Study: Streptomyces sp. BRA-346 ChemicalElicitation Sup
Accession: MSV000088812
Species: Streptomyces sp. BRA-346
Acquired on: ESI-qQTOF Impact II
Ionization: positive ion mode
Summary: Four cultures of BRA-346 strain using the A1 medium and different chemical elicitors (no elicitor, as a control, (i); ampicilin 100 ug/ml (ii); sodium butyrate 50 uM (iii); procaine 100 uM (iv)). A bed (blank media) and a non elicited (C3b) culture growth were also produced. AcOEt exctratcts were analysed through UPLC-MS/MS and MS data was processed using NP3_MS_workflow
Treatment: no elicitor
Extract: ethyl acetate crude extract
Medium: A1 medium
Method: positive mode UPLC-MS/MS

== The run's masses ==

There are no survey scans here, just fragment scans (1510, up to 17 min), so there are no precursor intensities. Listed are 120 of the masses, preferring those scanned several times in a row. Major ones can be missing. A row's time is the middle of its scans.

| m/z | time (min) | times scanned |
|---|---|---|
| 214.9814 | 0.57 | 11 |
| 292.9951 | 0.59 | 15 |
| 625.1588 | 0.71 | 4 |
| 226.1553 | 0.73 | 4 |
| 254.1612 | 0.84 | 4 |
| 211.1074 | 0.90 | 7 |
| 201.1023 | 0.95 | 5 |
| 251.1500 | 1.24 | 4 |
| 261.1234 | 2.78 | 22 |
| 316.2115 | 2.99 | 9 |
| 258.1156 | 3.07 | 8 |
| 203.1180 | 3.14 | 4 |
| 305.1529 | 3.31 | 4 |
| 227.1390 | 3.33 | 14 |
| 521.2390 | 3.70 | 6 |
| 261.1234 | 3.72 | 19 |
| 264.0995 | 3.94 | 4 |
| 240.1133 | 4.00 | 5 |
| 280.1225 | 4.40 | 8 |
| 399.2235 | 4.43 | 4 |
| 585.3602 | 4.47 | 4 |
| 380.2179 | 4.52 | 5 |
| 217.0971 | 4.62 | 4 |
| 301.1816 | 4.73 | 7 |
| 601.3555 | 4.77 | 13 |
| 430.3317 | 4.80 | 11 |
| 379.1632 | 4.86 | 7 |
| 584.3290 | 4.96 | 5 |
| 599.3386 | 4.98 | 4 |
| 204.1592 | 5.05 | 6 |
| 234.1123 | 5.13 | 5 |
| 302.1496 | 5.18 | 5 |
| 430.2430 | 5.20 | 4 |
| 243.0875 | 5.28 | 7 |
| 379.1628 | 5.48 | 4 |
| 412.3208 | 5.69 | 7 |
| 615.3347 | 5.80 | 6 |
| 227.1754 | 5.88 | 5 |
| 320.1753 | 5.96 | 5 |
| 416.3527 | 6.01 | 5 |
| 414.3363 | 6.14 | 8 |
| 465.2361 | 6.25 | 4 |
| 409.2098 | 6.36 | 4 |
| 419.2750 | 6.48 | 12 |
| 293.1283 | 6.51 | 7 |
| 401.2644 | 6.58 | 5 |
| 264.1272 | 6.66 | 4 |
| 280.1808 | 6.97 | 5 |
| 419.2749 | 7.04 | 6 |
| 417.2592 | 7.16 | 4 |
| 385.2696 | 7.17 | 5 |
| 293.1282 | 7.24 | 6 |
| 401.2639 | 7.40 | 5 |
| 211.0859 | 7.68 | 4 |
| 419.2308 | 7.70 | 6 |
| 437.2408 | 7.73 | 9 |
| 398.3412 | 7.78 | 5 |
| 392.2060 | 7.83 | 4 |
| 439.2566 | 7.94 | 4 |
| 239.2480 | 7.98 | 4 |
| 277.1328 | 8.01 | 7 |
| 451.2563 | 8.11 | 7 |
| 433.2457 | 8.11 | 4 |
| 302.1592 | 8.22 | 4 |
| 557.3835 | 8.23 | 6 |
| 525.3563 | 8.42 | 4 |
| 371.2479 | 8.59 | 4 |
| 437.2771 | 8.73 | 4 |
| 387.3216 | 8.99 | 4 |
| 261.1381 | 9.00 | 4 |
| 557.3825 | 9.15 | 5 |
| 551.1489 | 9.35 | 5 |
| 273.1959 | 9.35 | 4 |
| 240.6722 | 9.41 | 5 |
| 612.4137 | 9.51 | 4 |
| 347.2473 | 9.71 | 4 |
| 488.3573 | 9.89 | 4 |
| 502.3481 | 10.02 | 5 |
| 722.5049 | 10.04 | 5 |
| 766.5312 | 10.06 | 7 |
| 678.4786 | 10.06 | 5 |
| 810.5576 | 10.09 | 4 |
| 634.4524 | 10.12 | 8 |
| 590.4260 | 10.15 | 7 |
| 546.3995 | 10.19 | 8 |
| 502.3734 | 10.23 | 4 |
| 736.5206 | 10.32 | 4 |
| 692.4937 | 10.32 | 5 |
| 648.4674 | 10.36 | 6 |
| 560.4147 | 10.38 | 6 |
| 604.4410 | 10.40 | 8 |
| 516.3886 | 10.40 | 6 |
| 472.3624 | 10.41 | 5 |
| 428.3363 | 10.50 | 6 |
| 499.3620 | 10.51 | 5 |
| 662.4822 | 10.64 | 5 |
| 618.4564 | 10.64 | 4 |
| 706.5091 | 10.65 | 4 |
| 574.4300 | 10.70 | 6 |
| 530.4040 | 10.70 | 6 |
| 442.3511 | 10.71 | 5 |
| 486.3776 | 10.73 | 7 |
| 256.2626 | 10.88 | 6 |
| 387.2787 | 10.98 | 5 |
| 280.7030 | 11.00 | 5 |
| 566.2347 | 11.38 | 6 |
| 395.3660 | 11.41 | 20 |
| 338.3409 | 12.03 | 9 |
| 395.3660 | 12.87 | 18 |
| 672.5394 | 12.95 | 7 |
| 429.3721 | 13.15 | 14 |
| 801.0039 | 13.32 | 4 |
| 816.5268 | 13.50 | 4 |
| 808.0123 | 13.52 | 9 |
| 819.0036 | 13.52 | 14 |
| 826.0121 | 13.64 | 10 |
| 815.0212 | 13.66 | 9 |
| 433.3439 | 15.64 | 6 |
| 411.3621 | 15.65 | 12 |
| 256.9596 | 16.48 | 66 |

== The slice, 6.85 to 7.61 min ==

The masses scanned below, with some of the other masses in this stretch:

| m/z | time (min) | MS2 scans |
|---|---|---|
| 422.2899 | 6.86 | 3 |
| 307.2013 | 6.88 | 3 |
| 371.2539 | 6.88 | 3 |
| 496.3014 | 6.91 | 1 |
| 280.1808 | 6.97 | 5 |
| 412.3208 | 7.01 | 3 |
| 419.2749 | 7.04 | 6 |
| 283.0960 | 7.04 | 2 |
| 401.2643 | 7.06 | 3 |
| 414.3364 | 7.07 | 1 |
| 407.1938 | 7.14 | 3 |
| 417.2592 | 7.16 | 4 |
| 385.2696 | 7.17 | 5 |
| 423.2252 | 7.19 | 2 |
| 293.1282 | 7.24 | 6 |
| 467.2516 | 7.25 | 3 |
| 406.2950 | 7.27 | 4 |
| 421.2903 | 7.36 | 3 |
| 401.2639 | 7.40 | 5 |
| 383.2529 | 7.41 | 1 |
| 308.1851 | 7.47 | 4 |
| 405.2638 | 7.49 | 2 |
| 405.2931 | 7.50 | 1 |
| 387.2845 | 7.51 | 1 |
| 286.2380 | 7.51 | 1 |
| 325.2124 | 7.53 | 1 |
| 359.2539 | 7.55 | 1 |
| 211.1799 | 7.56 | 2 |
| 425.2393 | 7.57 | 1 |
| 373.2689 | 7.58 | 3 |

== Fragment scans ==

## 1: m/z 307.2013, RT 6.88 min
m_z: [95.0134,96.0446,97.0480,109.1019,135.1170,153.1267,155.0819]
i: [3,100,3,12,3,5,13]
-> Ion formula probably C17H27N2O3+. Confidence 0.57.
Assigned peaks: 96.0446 = C5H6NO+; 109.1019 = C8H13+; 153.1267 = C10H17O+; 155.0819 = C7H11N2O2+

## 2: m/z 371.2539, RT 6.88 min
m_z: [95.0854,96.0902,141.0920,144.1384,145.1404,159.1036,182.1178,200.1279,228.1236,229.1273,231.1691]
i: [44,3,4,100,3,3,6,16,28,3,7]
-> C19H35N2O5+; most likely C19H34N2O5 as [M+H]+. No structure assigned. Confidence 0.86.
Assigned peaks: 95.0854 = C7H11+; 144.1384 = C8H18NO+; 182.1178 = C10H16NO2+; 200.1279 = C10H18NO3+; 228.1236 = C11H18NO4+

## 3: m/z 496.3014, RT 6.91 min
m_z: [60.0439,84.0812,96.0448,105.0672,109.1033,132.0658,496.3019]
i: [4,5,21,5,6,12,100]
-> By mass alone: 132.0658 C5H10NO3+, 96.0448 C5H6NO+, 84.0812 C5H10N+, 60.0439 C2H6NO+. No confident formula. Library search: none.

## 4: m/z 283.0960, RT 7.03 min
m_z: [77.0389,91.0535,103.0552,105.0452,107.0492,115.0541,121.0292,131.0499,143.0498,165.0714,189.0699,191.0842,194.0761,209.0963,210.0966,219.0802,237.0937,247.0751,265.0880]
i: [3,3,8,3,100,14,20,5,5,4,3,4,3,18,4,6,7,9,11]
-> C17H15O4+; most likely C17H14O4 as [M+H]+. No structure assigned. Confidence 0.88.
Assigned peaks: 103.0552 = C8H7+; 107.0492 = C7H7O+; 115.0541 = C9H7+; 121.0292 = C7H5O2+; 131.0499 = C9H7O+; 143.0498 = C10H7O+; 209.0963 = C15H13O+ (loss of C2H2O3); 219.0802 = C16H11O+ (loss of CH2O2 + H2O); 247.0751 = C17H11O2+ (loss of 2 H2O)

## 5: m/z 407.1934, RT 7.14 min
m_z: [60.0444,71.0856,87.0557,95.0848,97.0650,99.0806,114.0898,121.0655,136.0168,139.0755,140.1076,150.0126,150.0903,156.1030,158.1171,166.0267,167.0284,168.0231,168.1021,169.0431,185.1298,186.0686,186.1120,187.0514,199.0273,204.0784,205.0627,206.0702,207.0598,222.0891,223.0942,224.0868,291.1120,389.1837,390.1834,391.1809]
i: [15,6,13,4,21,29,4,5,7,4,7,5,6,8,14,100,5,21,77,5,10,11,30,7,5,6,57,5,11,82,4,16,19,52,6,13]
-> Neutral losses: H2O to 389.1837. By mass alone: 168.1021 C9H14NO2+, 158.1171 C8H16NO2+, 140.1076 C8H14NO+, 99.0806 C6H11O+, 97.0650 C6H9O+, 87.0557 C3H7N2O+, 71.0856 C5H11+, 60.0444 C2H6NO+. No confident formula. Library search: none.

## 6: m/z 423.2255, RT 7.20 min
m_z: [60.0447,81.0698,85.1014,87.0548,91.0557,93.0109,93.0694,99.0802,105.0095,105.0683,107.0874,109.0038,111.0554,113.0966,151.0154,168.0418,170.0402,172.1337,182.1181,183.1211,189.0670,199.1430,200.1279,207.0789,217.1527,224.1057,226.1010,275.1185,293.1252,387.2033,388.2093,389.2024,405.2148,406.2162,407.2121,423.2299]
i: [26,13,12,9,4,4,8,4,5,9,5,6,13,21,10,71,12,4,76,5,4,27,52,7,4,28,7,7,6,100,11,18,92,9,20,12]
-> C20H36KN2O5+; most likely C20H36N2O5 as [M+K]+. No structure assigned. This ion alone may not settle the call. Confidence 0.81.
Assigned peaks: 60.0447 = C2H6NO+; 81.0698 = C6H9+; 85.1014 = C6H13+; 87.0548 = C3H7N2O+; 93.0694 = C7H9+; 99.0802 = C6H11O+; 105.0095 = C5H6K+; 109.0038 = C4HN2O2+; 111.0554 = C5H7N2O+; 113.0966 = C7H13O+; 151.0154 = C6H8KO2+; 168.0418 = C6H11KNO2+; 182.1181 = C10H16NO2+; 189.0670 = C10H14KO+; 200.1279 = C10H18NO3+; 207.0789 = C10H16KO2+; 224.1057 = C10H19KNO2+; 293.1252 = C13H22KN2O3+; 387.2033 = C20H32KN2O3+ (loss of 2 H2O); 405.2148 = C20H34KN2O4+ (loss of H2O); 423.2299 = C20H36KN2O5+ precursor

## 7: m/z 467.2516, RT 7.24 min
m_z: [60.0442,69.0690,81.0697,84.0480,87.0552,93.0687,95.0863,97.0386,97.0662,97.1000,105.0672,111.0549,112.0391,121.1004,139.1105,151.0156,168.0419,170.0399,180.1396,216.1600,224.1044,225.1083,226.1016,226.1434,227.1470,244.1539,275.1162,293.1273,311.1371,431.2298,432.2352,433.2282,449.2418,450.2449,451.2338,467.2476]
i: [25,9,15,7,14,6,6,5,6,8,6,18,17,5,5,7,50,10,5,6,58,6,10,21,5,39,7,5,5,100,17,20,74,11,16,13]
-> Neutral losses: H2O to 449.2418, 2 H2O to 431.2298. By mass alone: 112.0391 C5H6NO2+, 111.0549 C5H7N2O+, 87.0552 C3H7N2O+, 81.0697 C6H9+, 60.0442 C2H6NO+. No confident formula. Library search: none.

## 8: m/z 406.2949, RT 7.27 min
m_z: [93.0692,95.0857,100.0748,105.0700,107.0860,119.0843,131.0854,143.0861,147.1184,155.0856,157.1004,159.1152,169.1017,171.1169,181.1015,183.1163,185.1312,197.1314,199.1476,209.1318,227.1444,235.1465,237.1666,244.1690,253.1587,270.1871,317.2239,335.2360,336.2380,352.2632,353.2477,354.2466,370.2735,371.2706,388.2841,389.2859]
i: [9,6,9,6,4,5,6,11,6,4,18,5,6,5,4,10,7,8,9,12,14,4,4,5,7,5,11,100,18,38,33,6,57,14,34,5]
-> C24H40NO4+; most likely C24H39NO4 as [M+H]+. No structure assigned. Confidence 0.83.
Chance of each structure for C24H39NO4 [M+H]+: CC(CCC(N)=O)C1CCC2C3C(=O)CC4CC(O)CCC4(C)C3CC(O)C12C (in silico) 15%; something else 85%
Assigned peaks: 93.0692 = C7H9+; 95.0857 = C7H11+; 100.0748 = C5H10NO+; 105.0700 = C8H9+; 131.0854 = C10H11+; 143.0861 = C11H11+; 157.1004 = C12H13+; 169.1017 = C13H13+; 171.1169 = C13H15+; 183.1163 = C14H15+; 199.1476 = C15H19+; 209.1318 = C16H17+; 244.1690 = C16H22NO+; 335.2360 = C24H31O+; 352.2632 = C24H34NO+ (loss of 3 H2O); 353.2477 = C24H33O2+ (loss of 2 H2O + NH3); 370.2735 = C24H36NO2+ (loss of 2 H2O); 388.2841 = C24H38NO3+ (loss of H2O)

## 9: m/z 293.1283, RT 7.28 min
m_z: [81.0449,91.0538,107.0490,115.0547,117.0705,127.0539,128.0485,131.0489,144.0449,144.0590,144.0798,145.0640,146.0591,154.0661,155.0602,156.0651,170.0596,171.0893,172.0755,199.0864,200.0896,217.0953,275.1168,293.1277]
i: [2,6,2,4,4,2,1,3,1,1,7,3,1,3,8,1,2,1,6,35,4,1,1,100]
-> Tentatively 4-({5-[(4-hydroxyphenyl)methyl]pyrazin-2-yl}methyl)phenol, Oc1ccc(Cc2cnc(Cc3ccc(O)cc3)cn2)cc1 or a related isomer (C18H16N2O2, [M+H]+). Confidence 0.53. Likely class: Phenols.
Chance of each structure for C18H16N2O2 [M+H]+: 4-({5-[(4-hydroxyphenyl)methyl]pyrazin-2-yl}methyl)phenol, Oc1ccc(Cc2cnc(Cc3ccc(O)cc3)cn2)cc1 33%; Lentzeacin C, Oc1ccc(Cc2cncc(Cc3ccc(O)cc3)n2)cc1 4%; something else 63%
Assigned peaks: 81.0449 = C4H5N2+; 91.0538 = C7H7+; 107.0490 = C7H7O+; 115.0547 = C9H7+; 117.0705 = C9H9+; 127.0539 = C10H7+; 131.0489 = C9H7O+; 145.0640 = C10H9O+; 154.0661 = C11H8N+; 155.0602 = C10H7N2+; 170.0596 = C11H8NO+; 172.0755 = C11H10NO+; 199.0864 = C12H11N2O+ (loss of C6H6O); 293.1277 = C18H17N2O2+ precursor

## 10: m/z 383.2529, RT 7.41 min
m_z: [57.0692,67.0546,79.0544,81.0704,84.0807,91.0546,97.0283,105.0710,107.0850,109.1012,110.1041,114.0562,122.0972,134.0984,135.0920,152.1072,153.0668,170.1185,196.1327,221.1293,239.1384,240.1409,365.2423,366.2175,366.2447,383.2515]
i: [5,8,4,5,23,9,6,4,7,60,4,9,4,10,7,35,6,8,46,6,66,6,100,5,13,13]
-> Ion formula probably C20H35N2O5+. Confidence 0.76.
Assigned peaks: 57.0692 = C4H9+; 67.0546 = C5H7+; 79.0544 = C6H7+; 81.0704 = C6H9+; 84.0807 = C5H10N+; 91.0546 = C7H7+; 97.0283 = C5H5O2+; 107.0850 = C8H11+; 109.1012 = C8H13+; 122.0972 = C8H12N+; 135.0920 = C8H11N2+; 152.1072 = C9H14NO+; 153.0668 = C7H9N2O2+; 170.1185 = C9H16NO2+; 196.1327 = C11H18NO2+; 221.1293 = C12H17N2O2+; 239.1384 = C12H19N2O3+; 365.2423 = C20H33N2O4+ (loss of H2O); 383.2515 = C20H35N2O5+ precursor

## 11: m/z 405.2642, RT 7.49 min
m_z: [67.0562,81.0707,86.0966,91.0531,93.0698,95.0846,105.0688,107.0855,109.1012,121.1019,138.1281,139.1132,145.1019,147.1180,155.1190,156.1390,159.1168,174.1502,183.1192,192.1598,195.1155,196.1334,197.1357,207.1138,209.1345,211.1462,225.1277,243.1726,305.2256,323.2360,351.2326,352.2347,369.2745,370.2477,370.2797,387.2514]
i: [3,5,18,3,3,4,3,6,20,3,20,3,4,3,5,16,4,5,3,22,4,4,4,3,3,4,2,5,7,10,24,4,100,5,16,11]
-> Neutral losses: 3 H2O to 351.2326. By mass alone: 138.1281 C9H16N+, 109.1012 C8H13+, 107.0855 C8H11+, 86.0966 C5H12N+. No confident formula. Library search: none.

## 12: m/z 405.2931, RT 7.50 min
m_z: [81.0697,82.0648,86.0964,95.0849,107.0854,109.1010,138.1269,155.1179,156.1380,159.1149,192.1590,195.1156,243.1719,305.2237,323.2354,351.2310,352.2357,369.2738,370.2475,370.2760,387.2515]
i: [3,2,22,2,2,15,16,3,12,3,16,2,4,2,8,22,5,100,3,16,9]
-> By mass alone: 156.1380 C9H18NO+, 109.1010 C8H13+, 86.0964 C5H12N+. No confident formula. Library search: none.

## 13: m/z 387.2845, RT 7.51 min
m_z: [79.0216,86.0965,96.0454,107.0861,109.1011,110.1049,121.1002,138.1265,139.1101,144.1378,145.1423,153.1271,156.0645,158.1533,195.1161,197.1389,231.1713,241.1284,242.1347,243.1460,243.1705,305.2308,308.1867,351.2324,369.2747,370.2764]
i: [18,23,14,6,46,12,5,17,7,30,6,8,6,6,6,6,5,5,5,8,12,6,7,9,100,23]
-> C20H39N2O5+; most likely C20H38N2O5 as [M+H]+. No structure assigned. Confidence 0.82.
Assigned peaks: 86.0965 = C5H12N+; 96.0454 = C5H6NO+; 107.0861 = C8H11+; 109.1011 = C8H13+; 144.1378 = C8H18NO+; 153.1271 = C10H17O+; 158.1533 = C9H20NO+; 195.1161 = C15H15+; 231.1713 = C11H23N2O3+; 243.1705 = C12H23N2O3+; 369.2747 = C20H37N2O4+ (loss of H2O)

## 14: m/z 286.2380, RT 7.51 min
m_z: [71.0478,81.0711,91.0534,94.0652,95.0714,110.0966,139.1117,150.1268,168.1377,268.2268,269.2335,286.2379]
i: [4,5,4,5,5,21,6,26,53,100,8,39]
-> Ion formula probably C16H32NO3+. Confidence 0.63.
Assigned peaks: 91.0534 = C7H7+; 94.0652 = C6H8N+; 110.0966 = C7H12N+; 139.1117 = C9H15O+; 150.1268 = C10H16N+; 168.1377 = C10H18NO+; 268.2268 = C16H30NO2+ (loss of H2O); 286.2379 = C16H32NO3+ precursor

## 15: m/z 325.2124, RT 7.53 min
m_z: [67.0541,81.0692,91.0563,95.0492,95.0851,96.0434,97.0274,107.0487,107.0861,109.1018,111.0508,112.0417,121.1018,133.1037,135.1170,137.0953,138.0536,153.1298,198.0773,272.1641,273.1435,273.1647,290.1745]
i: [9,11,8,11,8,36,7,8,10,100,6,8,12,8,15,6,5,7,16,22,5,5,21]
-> Ion formula probably C17H29N2O4+. This ion alone may not settle the call. Confidence 0.71.
Assigned peaks: 67.0541 = C5H7+; 81.0692 = C6H9+; 95.0492 = C6H7O+; 95.0851 = C7H11+; 96.0434 = C5H6NO+; 97.0274 = C5H5O2+; 107.0487 = C7H7O+; 107.0861 = C8H11+; 109.1018 = C8H13+; 121.1018 = C9H13+; 135.1170 = C10H15+; 137.0953 = C9H13O+; 272.1641 = C17H22NO2+ (loss of 2 H2O + NH3); 290.1745 = C17H24NO3+ (loss of H2O + NH3)

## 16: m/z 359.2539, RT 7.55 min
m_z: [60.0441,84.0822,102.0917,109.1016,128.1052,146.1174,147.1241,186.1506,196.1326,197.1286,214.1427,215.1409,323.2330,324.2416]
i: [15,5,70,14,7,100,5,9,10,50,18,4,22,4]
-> C18H35N2O5+; most likely C18H34N2O5 as [M+H]+. No structure assigned. Confidence 0.88.
Assigned peaks: 60.0441 = C2H6NO+; 102.0917 = C5H12NO+; 109.1016 = C8H13+; 146.1174 = C7H16NO2+; 196.1326 = C11H18NO2+; 197.1286 = C10H17N2O2+; 323.2330 = C18H31N2O3+ (loss of 2 H2O)

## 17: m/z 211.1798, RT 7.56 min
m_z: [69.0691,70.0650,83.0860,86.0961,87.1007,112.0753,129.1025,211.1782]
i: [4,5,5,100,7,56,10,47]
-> Likely N-cyclohexylpiperidine-1-carboxamide, O=C(NC1CCCCC1)N1CCCCC1 (C12H22N2O, [M+H]+). Confidence 0.72.
Chance of each structure for C12H22N2O [M+H]+: N-cyclohexylpiperidine-1-carboxamide, O=C(NC1CCCCC1)N1CCCCC1 72%; something else 28%
Assigned peaks: 69.0691 = C5H9+; 70.0650 = C4H8N+; 83.0860 = C6H11+ (*C1CCCCC1); 86.0961 = C5H12N+ (*N1CCCCC1); 112.0753 = C6H10NO+ (*C(=O)N1CCCCC1); 129.1025 = C6H13N2O+ (*NC(=O)N1CCCCC1); 211.1782 = C12H23N2O+ precursor

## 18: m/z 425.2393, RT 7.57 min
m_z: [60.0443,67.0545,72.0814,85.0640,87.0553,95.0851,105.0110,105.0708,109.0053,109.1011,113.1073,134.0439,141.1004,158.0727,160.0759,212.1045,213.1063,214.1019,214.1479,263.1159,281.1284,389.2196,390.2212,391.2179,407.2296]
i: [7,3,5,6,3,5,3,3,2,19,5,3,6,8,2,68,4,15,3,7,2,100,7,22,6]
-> Appears at about the same time as scan 13, and the two masses fit one molecule, C20H38N2O5, as [M+H]+ there and [M+K]+ here. Going by this scan only: Neutral losses: 2 H2O to 389.2196. By mass alone: 109.1011 C8H13+, 60.0443 C2H6NO+. Candidate ion formulas, none certain: C20H33N4O6+, score 0.27. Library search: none.

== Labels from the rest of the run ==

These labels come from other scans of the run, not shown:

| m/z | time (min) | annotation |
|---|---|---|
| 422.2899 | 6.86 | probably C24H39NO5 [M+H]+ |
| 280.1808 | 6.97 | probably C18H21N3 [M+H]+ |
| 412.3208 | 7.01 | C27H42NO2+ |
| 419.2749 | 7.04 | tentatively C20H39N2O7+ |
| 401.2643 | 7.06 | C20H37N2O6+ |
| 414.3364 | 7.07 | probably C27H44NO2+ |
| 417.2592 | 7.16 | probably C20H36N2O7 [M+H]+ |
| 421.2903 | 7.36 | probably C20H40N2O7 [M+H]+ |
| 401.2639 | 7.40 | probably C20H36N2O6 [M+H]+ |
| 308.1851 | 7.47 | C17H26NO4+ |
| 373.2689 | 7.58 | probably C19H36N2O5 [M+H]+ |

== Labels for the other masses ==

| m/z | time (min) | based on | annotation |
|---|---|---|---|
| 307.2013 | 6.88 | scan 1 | tentatively C17H27N2O3+ |
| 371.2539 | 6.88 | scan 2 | probably C19H34N2O5 [M+H]+ |
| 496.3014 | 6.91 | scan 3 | unknown |
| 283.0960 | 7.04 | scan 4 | probably C17H14O4 [M+H]+ |
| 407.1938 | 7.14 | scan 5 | unknown |
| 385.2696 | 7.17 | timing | probably [M+H]+ of the molecule that gives 423.2252 (C20H36N2O5) |
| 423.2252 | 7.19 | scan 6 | probably C20H36N2O5 [M+K]+ |
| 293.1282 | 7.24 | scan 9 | tentatively 4-({5-[(4-hydroxyphenyl)methyl]pyrazin-2-yl}methyl)phenol or an isomer, C18H16N2O2 [M+H]+ |
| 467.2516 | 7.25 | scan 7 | unknown |
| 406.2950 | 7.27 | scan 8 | probably C24H39NO4 [M+H]+ |
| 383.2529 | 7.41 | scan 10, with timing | probably [M+H-H2O]+ of the molecule that gives 401.2639 (C20H36N2O6) |
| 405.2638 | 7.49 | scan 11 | unknown |
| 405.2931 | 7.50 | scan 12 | unknown |
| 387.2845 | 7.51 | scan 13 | probably C20H38N2O5 [M+H]+ |
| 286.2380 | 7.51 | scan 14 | tentatively C16H32NO3+ |
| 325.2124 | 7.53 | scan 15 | tentatively C17H29N2O4+ |
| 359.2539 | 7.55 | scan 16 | probably C18H34N2O5 [M+H]+ |
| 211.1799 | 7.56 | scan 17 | likely N-cyclohexylpiperidine-1-carboxamide, C12H22N2O [M+H]+, usually a lab contaminant |
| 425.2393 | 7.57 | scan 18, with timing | probably [M+K]+ of the molecule that gives 387.2845 (C20H38N2O5) |

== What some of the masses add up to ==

- At 7.19 min, 2 masses probably come from one molecule, C20H36N2O5: 423.2252 [M+K]+ and 385.2696 [M+H]+.
- At 7.40 min, 2 masses probably come from one molecule, C20H36N2O6: 401.2639 [M+H]+ and 383.2529 [M+H-H2O]+.
- At 7.51 min, 2 masses probably come from one molecule, C20H38N2O5: 387.2845 [M+H]+ and 425.2393 [M+K]+.